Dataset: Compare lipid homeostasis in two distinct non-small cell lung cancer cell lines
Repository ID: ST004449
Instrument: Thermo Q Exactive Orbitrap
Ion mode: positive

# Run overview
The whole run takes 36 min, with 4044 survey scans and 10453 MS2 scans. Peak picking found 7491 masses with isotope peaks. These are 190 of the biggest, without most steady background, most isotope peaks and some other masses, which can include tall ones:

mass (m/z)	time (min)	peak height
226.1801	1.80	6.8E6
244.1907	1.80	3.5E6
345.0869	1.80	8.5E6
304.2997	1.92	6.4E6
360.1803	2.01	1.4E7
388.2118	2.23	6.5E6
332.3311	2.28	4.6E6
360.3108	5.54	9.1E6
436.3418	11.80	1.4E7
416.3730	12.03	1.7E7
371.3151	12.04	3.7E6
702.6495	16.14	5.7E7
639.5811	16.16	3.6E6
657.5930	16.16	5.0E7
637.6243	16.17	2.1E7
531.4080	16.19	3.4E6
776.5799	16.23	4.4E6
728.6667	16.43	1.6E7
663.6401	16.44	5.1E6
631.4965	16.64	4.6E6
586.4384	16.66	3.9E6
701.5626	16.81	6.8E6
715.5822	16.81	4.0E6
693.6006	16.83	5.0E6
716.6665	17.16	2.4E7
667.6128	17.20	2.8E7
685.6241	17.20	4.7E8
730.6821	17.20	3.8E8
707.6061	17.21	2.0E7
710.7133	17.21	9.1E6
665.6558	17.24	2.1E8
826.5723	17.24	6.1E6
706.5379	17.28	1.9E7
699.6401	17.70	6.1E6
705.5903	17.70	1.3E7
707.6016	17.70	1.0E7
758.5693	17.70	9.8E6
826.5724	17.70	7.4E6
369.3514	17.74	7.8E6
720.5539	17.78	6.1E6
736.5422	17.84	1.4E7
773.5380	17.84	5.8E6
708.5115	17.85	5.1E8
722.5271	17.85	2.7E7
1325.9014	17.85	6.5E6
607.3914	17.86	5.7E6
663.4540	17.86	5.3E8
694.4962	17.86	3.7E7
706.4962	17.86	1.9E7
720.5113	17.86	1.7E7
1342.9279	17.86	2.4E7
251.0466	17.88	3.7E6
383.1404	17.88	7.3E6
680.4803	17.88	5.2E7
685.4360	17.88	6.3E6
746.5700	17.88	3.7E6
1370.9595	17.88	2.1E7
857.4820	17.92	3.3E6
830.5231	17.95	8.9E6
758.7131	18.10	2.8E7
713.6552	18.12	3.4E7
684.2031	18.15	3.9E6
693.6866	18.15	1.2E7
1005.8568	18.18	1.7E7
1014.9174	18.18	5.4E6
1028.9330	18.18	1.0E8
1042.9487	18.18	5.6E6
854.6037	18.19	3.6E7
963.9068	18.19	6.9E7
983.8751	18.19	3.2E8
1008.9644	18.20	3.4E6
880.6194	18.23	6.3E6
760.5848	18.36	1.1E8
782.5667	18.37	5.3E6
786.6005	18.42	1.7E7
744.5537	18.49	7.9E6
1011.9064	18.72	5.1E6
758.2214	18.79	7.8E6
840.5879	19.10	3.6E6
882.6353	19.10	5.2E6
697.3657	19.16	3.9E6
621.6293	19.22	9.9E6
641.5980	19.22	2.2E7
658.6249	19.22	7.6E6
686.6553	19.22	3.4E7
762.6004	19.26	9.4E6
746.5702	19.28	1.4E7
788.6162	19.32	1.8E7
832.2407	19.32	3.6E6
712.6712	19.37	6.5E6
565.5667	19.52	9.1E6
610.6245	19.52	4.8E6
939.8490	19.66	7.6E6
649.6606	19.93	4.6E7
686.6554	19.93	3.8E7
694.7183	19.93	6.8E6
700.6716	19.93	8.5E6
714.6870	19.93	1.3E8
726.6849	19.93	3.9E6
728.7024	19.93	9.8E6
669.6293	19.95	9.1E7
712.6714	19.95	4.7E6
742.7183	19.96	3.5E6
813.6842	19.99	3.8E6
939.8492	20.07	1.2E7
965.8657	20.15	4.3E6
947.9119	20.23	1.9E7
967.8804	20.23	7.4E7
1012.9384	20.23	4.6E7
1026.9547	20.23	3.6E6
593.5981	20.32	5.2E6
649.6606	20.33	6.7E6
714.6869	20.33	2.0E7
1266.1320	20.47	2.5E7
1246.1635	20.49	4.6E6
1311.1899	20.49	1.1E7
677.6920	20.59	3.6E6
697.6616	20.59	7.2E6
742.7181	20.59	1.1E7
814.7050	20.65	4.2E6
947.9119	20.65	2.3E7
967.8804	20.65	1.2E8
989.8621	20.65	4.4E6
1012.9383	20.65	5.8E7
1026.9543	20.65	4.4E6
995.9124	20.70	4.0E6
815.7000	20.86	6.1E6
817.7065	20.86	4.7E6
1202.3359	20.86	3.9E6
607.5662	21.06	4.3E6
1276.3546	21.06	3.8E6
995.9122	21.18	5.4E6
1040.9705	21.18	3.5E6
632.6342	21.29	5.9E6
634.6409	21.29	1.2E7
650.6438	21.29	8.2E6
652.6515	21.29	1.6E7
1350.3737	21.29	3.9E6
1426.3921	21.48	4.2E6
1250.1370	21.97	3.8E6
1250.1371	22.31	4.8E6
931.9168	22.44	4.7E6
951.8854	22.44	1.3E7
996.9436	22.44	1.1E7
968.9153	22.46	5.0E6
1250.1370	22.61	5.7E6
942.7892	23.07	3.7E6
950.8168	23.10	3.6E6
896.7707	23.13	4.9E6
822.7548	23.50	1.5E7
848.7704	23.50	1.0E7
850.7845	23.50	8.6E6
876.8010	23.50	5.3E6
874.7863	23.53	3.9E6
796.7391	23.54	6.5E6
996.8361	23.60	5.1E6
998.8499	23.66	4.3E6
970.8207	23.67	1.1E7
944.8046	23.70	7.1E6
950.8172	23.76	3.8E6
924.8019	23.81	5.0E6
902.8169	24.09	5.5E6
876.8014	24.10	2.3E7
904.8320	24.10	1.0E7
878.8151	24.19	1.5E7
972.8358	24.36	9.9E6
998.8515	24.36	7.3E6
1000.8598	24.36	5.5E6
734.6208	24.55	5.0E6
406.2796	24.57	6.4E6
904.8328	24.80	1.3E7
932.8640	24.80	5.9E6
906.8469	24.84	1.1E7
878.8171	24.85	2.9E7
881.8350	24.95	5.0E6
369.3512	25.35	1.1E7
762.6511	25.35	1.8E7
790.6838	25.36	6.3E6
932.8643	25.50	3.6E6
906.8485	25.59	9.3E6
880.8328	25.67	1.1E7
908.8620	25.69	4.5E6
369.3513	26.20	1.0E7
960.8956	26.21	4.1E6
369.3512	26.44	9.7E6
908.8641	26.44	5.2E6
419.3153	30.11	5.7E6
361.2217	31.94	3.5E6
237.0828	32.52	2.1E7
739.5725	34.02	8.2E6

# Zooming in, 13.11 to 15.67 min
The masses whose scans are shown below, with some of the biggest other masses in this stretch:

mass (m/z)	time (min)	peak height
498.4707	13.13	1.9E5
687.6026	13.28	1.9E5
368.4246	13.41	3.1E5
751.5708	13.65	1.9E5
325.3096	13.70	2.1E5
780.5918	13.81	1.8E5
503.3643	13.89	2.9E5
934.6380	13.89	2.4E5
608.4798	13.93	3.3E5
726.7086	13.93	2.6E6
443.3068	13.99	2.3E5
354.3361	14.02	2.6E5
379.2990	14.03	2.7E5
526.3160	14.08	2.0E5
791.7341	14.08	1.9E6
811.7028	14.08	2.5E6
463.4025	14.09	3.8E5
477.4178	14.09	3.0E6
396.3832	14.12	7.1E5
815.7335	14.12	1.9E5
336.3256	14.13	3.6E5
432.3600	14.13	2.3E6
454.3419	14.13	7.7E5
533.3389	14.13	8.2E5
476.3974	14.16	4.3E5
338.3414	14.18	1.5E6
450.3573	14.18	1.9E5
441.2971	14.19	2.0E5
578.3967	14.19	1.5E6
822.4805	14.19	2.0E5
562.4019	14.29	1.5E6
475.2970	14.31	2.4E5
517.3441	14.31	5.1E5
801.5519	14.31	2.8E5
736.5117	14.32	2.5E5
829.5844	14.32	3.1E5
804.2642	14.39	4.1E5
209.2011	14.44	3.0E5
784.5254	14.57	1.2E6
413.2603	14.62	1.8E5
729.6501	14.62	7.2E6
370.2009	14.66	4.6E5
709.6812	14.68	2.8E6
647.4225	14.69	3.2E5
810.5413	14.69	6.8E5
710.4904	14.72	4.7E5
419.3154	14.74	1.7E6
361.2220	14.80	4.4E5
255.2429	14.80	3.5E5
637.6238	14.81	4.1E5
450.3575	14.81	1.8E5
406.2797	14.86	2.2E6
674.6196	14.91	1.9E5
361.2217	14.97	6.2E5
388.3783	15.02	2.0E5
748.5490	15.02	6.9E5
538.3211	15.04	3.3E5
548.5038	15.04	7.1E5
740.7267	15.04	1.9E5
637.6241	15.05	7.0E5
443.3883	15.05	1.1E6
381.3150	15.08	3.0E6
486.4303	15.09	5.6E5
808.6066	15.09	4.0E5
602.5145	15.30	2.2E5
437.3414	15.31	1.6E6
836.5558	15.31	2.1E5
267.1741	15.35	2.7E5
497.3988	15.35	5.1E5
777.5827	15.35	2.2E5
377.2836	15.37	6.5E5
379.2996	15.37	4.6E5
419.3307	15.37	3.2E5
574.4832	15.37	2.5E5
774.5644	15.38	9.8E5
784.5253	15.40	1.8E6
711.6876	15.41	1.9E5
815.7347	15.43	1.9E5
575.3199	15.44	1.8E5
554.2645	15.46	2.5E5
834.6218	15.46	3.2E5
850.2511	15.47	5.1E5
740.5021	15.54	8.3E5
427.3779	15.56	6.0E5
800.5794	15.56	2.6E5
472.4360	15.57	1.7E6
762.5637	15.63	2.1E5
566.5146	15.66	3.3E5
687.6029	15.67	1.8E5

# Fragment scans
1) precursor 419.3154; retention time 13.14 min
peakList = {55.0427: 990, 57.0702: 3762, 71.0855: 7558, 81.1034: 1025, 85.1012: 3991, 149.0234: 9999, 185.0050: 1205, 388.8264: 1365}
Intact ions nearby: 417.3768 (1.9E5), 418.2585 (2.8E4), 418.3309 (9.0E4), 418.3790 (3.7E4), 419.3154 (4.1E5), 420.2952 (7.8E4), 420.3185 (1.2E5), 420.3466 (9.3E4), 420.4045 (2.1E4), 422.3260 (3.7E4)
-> Fragments: 149.0234 C8H5O3+, 85.1012 C6H13+, 71.0855 C5H11+, 57.0702 C4H9+. Level 4: C26H42O4 | [M+H]+.

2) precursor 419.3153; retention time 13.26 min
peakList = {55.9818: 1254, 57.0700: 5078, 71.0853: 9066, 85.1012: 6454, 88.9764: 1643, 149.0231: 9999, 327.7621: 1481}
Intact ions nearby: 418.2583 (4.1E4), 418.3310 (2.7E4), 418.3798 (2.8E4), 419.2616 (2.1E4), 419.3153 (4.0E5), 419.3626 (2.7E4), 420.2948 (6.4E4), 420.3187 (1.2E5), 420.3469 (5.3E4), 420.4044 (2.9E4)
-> Formula only (level 4): ion C26H43O4+; adduct uncertain.

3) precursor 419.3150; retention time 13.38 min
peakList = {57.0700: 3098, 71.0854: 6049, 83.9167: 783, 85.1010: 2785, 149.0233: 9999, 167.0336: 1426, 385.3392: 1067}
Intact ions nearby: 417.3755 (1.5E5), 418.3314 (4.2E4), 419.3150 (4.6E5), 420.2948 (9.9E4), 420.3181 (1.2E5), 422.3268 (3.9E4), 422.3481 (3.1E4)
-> Formula only (level 4): ion C26H43O4+; adduct uncertain.

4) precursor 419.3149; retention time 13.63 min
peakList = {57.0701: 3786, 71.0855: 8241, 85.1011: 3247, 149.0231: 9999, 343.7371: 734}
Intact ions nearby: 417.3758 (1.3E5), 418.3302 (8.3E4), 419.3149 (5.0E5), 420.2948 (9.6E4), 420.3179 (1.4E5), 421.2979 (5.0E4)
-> Precursor ion composition C26H43O4+; no structure assigned.

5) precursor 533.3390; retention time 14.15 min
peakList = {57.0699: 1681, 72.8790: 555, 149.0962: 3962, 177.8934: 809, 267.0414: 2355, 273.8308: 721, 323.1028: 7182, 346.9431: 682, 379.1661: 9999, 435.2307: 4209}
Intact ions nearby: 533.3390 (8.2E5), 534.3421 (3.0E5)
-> Likely formula C31H49O5P ([M+H]+, ion C31H50O5P+). (p = 0.73)

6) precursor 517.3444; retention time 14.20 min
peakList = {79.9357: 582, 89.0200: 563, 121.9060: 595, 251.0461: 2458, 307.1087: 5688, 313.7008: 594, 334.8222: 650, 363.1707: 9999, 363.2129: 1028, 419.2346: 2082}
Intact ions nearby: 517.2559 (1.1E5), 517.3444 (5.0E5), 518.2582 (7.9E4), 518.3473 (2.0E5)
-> Tentative composition C31H50O4P+. (p = 0.59).
Chance of each structure for C31H49O4P [M+H]+:
  CC(C)OP(=O)(Oc1ccc(C(C)(C)C)cc1C(C)(C)C)Oc1ccc(C(C)(C)C)cc1C(C)(C)C (in silico): 0.12
  none of these: 0.88

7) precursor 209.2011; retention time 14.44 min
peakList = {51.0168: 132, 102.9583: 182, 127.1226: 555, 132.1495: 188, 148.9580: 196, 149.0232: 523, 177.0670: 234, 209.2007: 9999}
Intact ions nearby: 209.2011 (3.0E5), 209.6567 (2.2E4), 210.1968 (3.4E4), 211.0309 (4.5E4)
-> Fragments with one fitting formula: 127.1226 C7H15N2+.

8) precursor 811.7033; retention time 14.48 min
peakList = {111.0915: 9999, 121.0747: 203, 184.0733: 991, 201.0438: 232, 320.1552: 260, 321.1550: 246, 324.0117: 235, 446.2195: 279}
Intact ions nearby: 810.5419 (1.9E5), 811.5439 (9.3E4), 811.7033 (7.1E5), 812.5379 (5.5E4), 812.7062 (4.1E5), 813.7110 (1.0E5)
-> Fragment formulas: 184.0733 C5H15NO4P+, 111.0915 C6H11N2+. Tentatively the lipid SM 43:1;O2 (C48H97N2O6P, [M+H-H2O]+). (p = 0.56)

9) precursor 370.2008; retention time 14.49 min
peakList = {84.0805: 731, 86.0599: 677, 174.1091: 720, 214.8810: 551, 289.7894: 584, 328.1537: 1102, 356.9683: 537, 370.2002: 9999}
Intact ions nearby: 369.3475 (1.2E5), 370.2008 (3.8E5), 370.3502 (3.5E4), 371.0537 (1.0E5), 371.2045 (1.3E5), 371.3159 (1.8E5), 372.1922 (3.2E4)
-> Precursor loses C3H6 to 328.1537. Tentative composition C22H28NO4+. (p = 0.65)

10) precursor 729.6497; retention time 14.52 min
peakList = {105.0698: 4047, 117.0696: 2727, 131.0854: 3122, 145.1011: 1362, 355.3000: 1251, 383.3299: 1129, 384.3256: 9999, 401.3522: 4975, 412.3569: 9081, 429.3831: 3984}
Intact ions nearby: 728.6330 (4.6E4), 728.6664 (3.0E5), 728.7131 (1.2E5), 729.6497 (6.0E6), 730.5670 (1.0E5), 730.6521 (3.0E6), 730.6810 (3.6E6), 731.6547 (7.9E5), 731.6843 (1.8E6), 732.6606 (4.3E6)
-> Ranked ion formulas (unconfirmed): C46H85N2O4+, score 0.71. If C46H85N2O4+: assigned ions: 412.3569 C28H46NO+, 401.3522 C26H45N2O+, 384.3256 C26H42NO+, 105.0698 C8H9+.

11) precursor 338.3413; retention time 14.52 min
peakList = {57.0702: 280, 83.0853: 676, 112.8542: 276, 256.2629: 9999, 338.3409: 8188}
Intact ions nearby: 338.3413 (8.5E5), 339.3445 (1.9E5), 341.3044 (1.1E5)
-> Tentatively N-cyclohexylhexadecanamide, CCCCCCCCCCCCCCCC(=O)NC1CCCCC1 or a related isomer (C22H43NO, [M+H]+). (p = 0.69)

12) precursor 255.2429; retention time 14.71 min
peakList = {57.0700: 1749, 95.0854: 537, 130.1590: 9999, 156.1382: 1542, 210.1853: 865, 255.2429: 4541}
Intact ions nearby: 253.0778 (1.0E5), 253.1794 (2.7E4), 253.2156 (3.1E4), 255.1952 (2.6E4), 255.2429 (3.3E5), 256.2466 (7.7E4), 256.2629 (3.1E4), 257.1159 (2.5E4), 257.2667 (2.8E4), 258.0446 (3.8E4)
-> Likely formula C15H30N2O ([M+H]+, ion C15H31N2O+). (p = 0.97). Likely class: Organic carbonic acids and derivatives.
Chance of each structure for C15H30N2O [M+H]+:
  1,1-dibutyl-3-cyclohexylurea, CCCCN(CCCC)C(=O)NC1CCCCC1: 0.32
  3-cyclohexyl-1,1-bis(2-methylpropyl)urea, CC(C)CN(CC(C)C)C(=O)NC1CCCCC1: 0.17
  none of these: 0.51

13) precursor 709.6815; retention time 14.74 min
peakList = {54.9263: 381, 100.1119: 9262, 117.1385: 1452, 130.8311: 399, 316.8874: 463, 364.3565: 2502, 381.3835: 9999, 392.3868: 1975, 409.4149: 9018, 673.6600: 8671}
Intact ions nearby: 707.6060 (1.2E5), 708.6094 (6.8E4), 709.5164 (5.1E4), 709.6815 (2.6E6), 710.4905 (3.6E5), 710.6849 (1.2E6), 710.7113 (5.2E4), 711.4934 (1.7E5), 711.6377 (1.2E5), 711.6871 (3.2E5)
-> Likely formula C44H88N2O4 ([M+H]+, ion C44H89N2O4+). (p = 0.97) Likely class: Fatty Acyls.

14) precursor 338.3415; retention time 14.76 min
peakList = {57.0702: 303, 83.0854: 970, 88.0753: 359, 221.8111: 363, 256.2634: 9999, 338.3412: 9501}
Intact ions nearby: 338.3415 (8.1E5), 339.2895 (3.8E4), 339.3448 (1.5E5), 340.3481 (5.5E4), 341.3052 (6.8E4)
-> Fragments: 256.2634 C16H34NO+, 83.0854 C6H11+. Composition C22H44NO+; not identified further. (p = 1.00)

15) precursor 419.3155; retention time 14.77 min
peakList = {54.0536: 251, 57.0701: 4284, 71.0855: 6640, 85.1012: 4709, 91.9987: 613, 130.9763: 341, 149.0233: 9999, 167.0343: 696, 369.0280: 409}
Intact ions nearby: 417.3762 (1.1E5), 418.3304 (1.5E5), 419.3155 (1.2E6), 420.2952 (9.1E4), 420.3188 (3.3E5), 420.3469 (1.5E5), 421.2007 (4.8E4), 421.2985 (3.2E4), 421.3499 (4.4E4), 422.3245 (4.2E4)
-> Level 4: C26H42O4 | [M+H]+.

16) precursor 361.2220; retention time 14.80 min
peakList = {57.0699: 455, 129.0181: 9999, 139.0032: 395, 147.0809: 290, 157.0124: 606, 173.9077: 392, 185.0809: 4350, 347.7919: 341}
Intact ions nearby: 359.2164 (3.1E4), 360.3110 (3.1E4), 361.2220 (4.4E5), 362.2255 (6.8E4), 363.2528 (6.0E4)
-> Assigned product ions: 185.0809 C9H13O4+, 129.0181 C5H5O4+. [M+H]+, C18H32O7, CCCCOC(=O)CC(O)(CC(=O)OCCCC)C(=O)OCCCC, Tributyl citrate [level 2]. Belongs to Organic acids and derivatives / Carboxylic acids and derivatives.

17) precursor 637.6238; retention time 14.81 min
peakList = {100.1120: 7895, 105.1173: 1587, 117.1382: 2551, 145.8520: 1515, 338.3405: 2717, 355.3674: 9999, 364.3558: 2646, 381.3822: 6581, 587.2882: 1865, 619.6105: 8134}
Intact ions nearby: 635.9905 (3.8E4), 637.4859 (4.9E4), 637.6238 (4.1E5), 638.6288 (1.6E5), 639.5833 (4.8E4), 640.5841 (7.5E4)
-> Assigned product ions: 619.6105 C40H79N2O2+, 355.3674 C22H47N2O+. Likely formula C40H80N2O3 ([M+H]+, ion C40H81N2O3+). (p = 0.97) Likely class: Fatty Acyls.

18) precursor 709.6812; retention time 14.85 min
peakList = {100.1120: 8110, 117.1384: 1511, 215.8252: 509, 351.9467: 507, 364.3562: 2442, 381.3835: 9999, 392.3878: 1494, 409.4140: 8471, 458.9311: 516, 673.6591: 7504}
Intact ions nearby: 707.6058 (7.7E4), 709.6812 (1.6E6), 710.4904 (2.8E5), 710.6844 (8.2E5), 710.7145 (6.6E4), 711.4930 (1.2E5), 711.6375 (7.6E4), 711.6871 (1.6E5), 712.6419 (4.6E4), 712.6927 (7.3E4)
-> Likely formula C44H88N2O4 ([M+H]+, ion C44H89N2O4+). (p = 0.97) Likely class: Fatty Acyls.

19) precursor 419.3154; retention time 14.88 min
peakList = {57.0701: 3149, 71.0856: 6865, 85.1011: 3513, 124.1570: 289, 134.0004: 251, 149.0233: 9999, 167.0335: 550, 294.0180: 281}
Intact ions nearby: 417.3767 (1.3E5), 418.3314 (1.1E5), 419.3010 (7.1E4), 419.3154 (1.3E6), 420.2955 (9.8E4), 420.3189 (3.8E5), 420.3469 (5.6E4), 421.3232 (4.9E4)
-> Ion C26H43O4+; neutral C26H42O4, RDBE 6; structure open.

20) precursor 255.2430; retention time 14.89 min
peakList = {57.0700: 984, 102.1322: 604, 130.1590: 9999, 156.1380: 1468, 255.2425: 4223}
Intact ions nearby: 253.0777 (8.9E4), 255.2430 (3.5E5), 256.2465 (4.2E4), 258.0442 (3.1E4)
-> Likely formula C15H30N2O ([M+H]+, ion C15H31N2O+). (p = 0.98). Likely class: Organic carbonic acids and derivatives.
Chance of each structure for C15H30N2O [M+H]+:
  1,1-dibutyl-3-cyclohexylurea, CCCCN(CCCC)C(=O)NC1CCCCC1: 0.32
  3-cyclohexyl-1,1-bis(2-methylpropyl)urea, CC(C)CN(CC(C)C)C(=O)NC1CCCCC1: 0.17
  none of these: 0.51

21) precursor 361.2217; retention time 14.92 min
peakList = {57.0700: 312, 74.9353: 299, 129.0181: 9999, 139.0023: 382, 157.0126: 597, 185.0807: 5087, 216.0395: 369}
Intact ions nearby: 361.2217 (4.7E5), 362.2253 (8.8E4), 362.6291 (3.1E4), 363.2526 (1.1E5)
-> Fragments: 185.0807 C9H13O4+, 157.0126 C6H5O5+, 129.0181 C5H5O4+, 57.0700 C4H9+. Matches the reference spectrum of Tributyl citrate. Formula C18H32O7, ion [M+H]+, structure CCCCOC(=O)CC(O)(CC(=O)OCCCC)C(=O)OCCCC. (Organic acids and derivatives / Carboxylic acids and derivatives)

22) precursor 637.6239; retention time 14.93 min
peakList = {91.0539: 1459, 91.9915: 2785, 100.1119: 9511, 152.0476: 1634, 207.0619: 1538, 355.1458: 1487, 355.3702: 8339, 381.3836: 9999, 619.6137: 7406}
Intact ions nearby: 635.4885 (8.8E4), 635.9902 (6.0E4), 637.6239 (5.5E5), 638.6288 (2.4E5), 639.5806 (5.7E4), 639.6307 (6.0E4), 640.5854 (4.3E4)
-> Fragments: 381.3836 C24H49N2O+, 100.1119 C6H14N+. Likely formula C40H80N2O3 ([M+H]+, ion C40H81N2O3+). (p = 0.94) Likely class: Fatty Acyls.

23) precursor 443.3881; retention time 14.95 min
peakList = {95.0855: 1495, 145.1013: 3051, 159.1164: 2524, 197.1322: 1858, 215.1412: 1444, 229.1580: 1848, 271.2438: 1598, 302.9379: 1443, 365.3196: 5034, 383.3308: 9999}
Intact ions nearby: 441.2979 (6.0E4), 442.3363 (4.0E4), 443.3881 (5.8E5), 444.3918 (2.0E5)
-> Composition C30H51O2+; not identified further. (p = 0.96) Likely class: Steroids and steroid derivatives.

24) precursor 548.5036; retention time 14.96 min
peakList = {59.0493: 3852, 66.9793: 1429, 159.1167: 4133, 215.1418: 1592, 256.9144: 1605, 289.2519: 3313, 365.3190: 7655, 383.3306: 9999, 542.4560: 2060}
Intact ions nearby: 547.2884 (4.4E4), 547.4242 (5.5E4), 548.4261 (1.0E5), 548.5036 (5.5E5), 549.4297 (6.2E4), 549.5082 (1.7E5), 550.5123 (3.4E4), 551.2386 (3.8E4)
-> Fragments with one fitting formula: 159.1167 C12H15+, 59.0493 C3H7O+. Ranked ion formulas (unconfirmed): C35H66NO3+, score 0.20.

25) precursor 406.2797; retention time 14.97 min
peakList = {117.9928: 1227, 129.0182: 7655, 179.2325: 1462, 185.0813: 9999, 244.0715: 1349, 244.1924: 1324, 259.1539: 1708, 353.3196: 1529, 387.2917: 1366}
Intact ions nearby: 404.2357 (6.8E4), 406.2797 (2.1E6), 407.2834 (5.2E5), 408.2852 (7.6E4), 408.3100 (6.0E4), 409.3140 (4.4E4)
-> Assigned ions: 259.1539 C13H23O5+, 185.0813 C9H13O4+, 129.0182 C5H5O4+. Likely formula C20H36O7 ([M+NH4]+, ion C20H40NO7+). (p = 0.95). Likely class: Carboxylic acids and derivatives.
Chance of each structure for C20H36O7 [M+NH4]+:
  CCCCCCOC(=O)C(O)(CC(=O)OCCCC)CC(=O)OCCCC: 0.28
  CCCCCCOC(=O)CC(O)(CC(=O)OCCCC)C(=O)OCCCC (in silico): 0.15
  tributyl 2-ethoxypropane-1,2,3-tricarboxylate, CCCCOC(=O)CC(CC(=O)OCCCC)(OCC)C(=O)OCCCC: 0.04
  none of these: 0.53

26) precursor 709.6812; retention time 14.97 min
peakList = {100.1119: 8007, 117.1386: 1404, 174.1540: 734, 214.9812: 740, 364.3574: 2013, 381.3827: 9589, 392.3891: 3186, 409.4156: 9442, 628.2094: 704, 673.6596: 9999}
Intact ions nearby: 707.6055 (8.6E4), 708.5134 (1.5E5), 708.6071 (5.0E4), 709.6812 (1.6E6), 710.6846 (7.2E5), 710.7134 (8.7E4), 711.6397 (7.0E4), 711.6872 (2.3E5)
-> Assigned product ions: 673.6596 C44H85N2O2+, 409.4156 C26H53N2O+, 381.3827 C24H49N2O+. Likely formula C44H88N2O4 ([M+H]+, ion C44H89N2O4+). (p = 0.97) Likely class: Fatty Acyls.

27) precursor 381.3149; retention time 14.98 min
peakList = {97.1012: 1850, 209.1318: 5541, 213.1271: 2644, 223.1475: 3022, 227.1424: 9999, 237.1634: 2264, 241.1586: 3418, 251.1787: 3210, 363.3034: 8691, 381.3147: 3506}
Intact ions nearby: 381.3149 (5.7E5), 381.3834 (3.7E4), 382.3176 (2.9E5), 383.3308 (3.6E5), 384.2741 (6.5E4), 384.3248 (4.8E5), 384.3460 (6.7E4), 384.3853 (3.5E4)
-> Composition C27H41O+; not identified further. (p = 0.99)

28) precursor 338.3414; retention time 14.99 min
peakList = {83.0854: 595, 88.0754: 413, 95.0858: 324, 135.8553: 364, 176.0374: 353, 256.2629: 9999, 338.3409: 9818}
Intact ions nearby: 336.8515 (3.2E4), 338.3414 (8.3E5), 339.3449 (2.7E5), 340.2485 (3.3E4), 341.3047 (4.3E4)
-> Assigned product ions: 256.2629 C16H34NO+, 88.0754 C4H10NO+, 83.0854 C6H11+. Composition C22H44NO+; not identified further. (p = 1.00)

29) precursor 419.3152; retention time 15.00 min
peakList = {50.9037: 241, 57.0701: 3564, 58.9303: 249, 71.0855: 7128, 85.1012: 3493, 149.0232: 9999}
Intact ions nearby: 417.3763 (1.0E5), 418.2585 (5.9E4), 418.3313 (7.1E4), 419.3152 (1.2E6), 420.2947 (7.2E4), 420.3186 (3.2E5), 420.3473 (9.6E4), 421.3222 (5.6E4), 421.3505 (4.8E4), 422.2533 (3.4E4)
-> Fragments: 149.0232 C8H5O3+, 85.1012 C6H13+, 71.0855 C5H11+, 57.0701 C4H9+. Ion C26H43O4+; neutral C26H42O4, RDBE 6; structure open.

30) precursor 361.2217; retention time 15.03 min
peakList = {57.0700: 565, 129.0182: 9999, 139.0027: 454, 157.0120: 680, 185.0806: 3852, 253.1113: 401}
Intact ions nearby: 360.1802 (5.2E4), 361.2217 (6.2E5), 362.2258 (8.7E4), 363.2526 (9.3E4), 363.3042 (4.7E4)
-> [M+H]+ of Tributyl citrate (C18H32O7); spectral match. CCCCOC(=O)CC(O)(CC(=O)OCCCC)C(=O)OCCCC. Belongs to Organic acids and derivatives / Carboxylic acids and derivatives.

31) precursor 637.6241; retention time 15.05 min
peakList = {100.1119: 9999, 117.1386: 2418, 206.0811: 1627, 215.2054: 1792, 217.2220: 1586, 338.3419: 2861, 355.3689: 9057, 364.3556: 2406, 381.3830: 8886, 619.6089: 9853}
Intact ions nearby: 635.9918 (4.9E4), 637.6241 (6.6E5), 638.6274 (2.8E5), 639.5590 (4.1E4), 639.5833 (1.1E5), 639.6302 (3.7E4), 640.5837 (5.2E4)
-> Assigned product ions: 381.3830 C24H49N2O+, 355.3689 C22H47N2O+, 338.3419 C22H44NO+, 100.1119 C6H14N+. Likely formula C40H80N2O3 ([M+H]+, ion C40H81N2O3+). (p = 0.97) Likely class: Fatty Acyls.

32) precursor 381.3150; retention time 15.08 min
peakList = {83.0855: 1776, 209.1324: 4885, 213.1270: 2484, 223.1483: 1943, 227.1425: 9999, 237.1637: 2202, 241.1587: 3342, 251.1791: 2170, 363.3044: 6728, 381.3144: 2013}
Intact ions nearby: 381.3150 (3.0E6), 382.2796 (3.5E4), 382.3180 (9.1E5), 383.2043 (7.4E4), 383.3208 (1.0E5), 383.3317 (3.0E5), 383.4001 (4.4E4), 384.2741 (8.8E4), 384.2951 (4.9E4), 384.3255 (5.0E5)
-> Composition C27H41O+; not identified further. (p = 0.99)

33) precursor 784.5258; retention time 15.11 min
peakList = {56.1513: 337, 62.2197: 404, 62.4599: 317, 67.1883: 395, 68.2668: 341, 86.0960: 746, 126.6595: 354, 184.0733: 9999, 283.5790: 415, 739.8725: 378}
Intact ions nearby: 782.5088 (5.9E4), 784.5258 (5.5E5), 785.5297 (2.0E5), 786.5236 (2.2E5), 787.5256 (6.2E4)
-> Assigned product ions: 184.0733 C5H15NO4P+, 86.0960 C5H12N+. Tentatively the lipid PC 38:8 (C46H76NO8P, [M+H-H2O]+). (p = 0.64)

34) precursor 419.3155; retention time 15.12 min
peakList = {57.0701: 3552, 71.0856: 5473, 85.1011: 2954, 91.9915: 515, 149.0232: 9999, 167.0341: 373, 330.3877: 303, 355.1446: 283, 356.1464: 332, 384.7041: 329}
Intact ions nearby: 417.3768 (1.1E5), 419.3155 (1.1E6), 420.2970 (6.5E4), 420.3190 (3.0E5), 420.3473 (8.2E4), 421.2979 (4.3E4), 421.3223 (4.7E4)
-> Formula C26H42O4 ([M+H]+), rings plus double bonds: 6. No structure assigned.

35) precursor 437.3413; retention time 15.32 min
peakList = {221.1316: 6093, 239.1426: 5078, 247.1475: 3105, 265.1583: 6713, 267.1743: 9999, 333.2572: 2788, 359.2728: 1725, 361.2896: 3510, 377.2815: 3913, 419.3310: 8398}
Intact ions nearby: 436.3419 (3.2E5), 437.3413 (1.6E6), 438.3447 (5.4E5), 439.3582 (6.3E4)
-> Tentative composition C30H45O2+. (p = 0.59)

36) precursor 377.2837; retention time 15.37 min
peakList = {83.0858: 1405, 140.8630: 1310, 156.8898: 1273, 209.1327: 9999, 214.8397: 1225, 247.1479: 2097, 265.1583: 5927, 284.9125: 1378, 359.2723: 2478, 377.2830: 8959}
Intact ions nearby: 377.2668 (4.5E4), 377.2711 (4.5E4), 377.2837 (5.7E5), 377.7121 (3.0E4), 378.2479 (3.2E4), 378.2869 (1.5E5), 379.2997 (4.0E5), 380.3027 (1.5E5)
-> Composition C27H37O+; not identified further. (p = 1.00) Likely class: Steroids and steroid derivatives.

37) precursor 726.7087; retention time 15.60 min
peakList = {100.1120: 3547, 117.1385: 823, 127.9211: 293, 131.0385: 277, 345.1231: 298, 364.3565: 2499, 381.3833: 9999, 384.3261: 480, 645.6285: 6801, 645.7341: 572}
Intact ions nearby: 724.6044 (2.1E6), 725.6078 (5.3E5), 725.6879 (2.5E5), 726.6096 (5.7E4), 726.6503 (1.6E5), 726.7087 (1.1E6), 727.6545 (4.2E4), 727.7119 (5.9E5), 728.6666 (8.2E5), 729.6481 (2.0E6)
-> Tentative composition C44H92N3O4+. This ion alone may not settle the call. (p = 0.81)

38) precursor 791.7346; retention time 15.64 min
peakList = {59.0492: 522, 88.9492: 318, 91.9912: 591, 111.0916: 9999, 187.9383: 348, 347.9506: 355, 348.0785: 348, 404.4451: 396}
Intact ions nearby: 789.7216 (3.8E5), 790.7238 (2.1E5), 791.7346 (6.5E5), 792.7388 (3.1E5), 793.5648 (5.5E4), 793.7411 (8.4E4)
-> Fragments with one fitting formula: 111.0916 C6H11N2+, 59.0492 C3H7O+.

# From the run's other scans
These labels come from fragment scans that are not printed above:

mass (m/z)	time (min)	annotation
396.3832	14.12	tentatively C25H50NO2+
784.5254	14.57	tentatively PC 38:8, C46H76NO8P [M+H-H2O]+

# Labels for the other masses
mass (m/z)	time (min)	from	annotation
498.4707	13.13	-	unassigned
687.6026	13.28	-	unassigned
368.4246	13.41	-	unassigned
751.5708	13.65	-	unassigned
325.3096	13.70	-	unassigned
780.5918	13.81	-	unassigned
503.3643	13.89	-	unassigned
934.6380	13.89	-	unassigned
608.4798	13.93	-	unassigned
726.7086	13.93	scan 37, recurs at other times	tentatively C44H92N3O4+ (perhaps background, or a peak's tail)
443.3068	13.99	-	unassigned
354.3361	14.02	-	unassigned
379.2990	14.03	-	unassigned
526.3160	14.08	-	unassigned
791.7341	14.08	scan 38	unassigned
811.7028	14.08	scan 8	tentatively SM 43:1;O2, C48H97N2O6P [M+H-H2O]+
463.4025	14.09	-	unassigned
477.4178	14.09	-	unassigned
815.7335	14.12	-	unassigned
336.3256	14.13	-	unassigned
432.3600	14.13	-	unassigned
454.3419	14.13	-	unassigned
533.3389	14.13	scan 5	probably C31H49O5P [M+H]+
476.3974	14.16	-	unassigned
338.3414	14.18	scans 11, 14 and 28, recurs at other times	tentatively N-cyclohexylhexadecanamide or an isomer, C22H43NO [M+H]+, usually a lab contaminant (perhaps background, or a peak's tail)
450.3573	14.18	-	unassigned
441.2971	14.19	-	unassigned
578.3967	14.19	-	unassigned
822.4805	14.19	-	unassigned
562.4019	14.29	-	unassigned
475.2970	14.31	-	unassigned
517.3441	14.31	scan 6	tentatively C31H50O4P+
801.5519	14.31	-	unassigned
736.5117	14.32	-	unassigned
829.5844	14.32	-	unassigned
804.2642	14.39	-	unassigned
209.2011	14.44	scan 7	unassigned
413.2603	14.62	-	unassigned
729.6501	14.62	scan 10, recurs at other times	unassigned (perhaps background, or a peak's tail)
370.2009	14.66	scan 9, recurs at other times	tentatively C22H28NO4+ (perhaps background, or a peak's tail)
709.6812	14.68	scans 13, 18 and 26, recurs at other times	probably C44H88N2O4 [M+H]+ (perhaps background, or a peak's tail)
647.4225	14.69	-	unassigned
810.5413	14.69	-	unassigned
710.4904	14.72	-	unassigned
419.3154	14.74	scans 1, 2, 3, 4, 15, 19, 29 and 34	probably C26H42O4 [M+H]+
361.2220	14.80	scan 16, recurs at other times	putatively Tributyl citrate, C18H32O7 [M+H]+, usually a lab contaminant (perhaps background, or a peak's tail)
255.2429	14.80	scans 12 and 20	probably C15H30N2O [M+H]+
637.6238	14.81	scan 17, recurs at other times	probably C40H80N2O3 [M+H]+ (perhaps background, or a peak's tail)
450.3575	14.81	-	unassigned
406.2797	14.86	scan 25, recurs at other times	probably C20H36O7 [M+NH4]+ (perhaps background, or a peak's tail)
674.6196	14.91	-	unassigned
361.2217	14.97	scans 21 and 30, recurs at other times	putatively Tributyl citrate, C18H32O7 [M+H]+, usually a lab contaminant (perhaps background, or a peak's tail)
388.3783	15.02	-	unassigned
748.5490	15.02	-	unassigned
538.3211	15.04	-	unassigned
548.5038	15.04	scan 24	unassigned
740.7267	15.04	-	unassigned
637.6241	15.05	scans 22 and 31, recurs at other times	probably C40H80N2O3 [M+H]+ (perhaps background, or a peak's tail)
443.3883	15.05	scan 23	C30H51O2+
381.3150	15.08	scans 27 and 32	C27H41O+
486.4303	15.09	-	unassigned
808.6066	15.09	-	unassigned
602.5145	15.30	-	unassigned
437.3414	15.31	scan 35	tentatively C30H45O2+
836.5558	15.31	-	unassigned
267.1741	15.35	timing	probably an in-source fragment of the molecule that gives 437.3414 (tentatively C30H45O2+)
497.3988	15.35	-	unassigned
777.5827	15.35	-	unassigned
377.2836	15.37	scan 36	C27H37O+
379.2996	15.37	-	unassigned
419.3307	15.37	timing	probably an in-source fragment of the molecule that gives 437.3414 (tentatively C30H45O2+)
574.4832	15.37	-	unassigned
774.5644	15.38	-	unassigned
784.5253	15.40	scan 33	tentatively PC 38:8, C46H76NO8P [M+H-H2O]+
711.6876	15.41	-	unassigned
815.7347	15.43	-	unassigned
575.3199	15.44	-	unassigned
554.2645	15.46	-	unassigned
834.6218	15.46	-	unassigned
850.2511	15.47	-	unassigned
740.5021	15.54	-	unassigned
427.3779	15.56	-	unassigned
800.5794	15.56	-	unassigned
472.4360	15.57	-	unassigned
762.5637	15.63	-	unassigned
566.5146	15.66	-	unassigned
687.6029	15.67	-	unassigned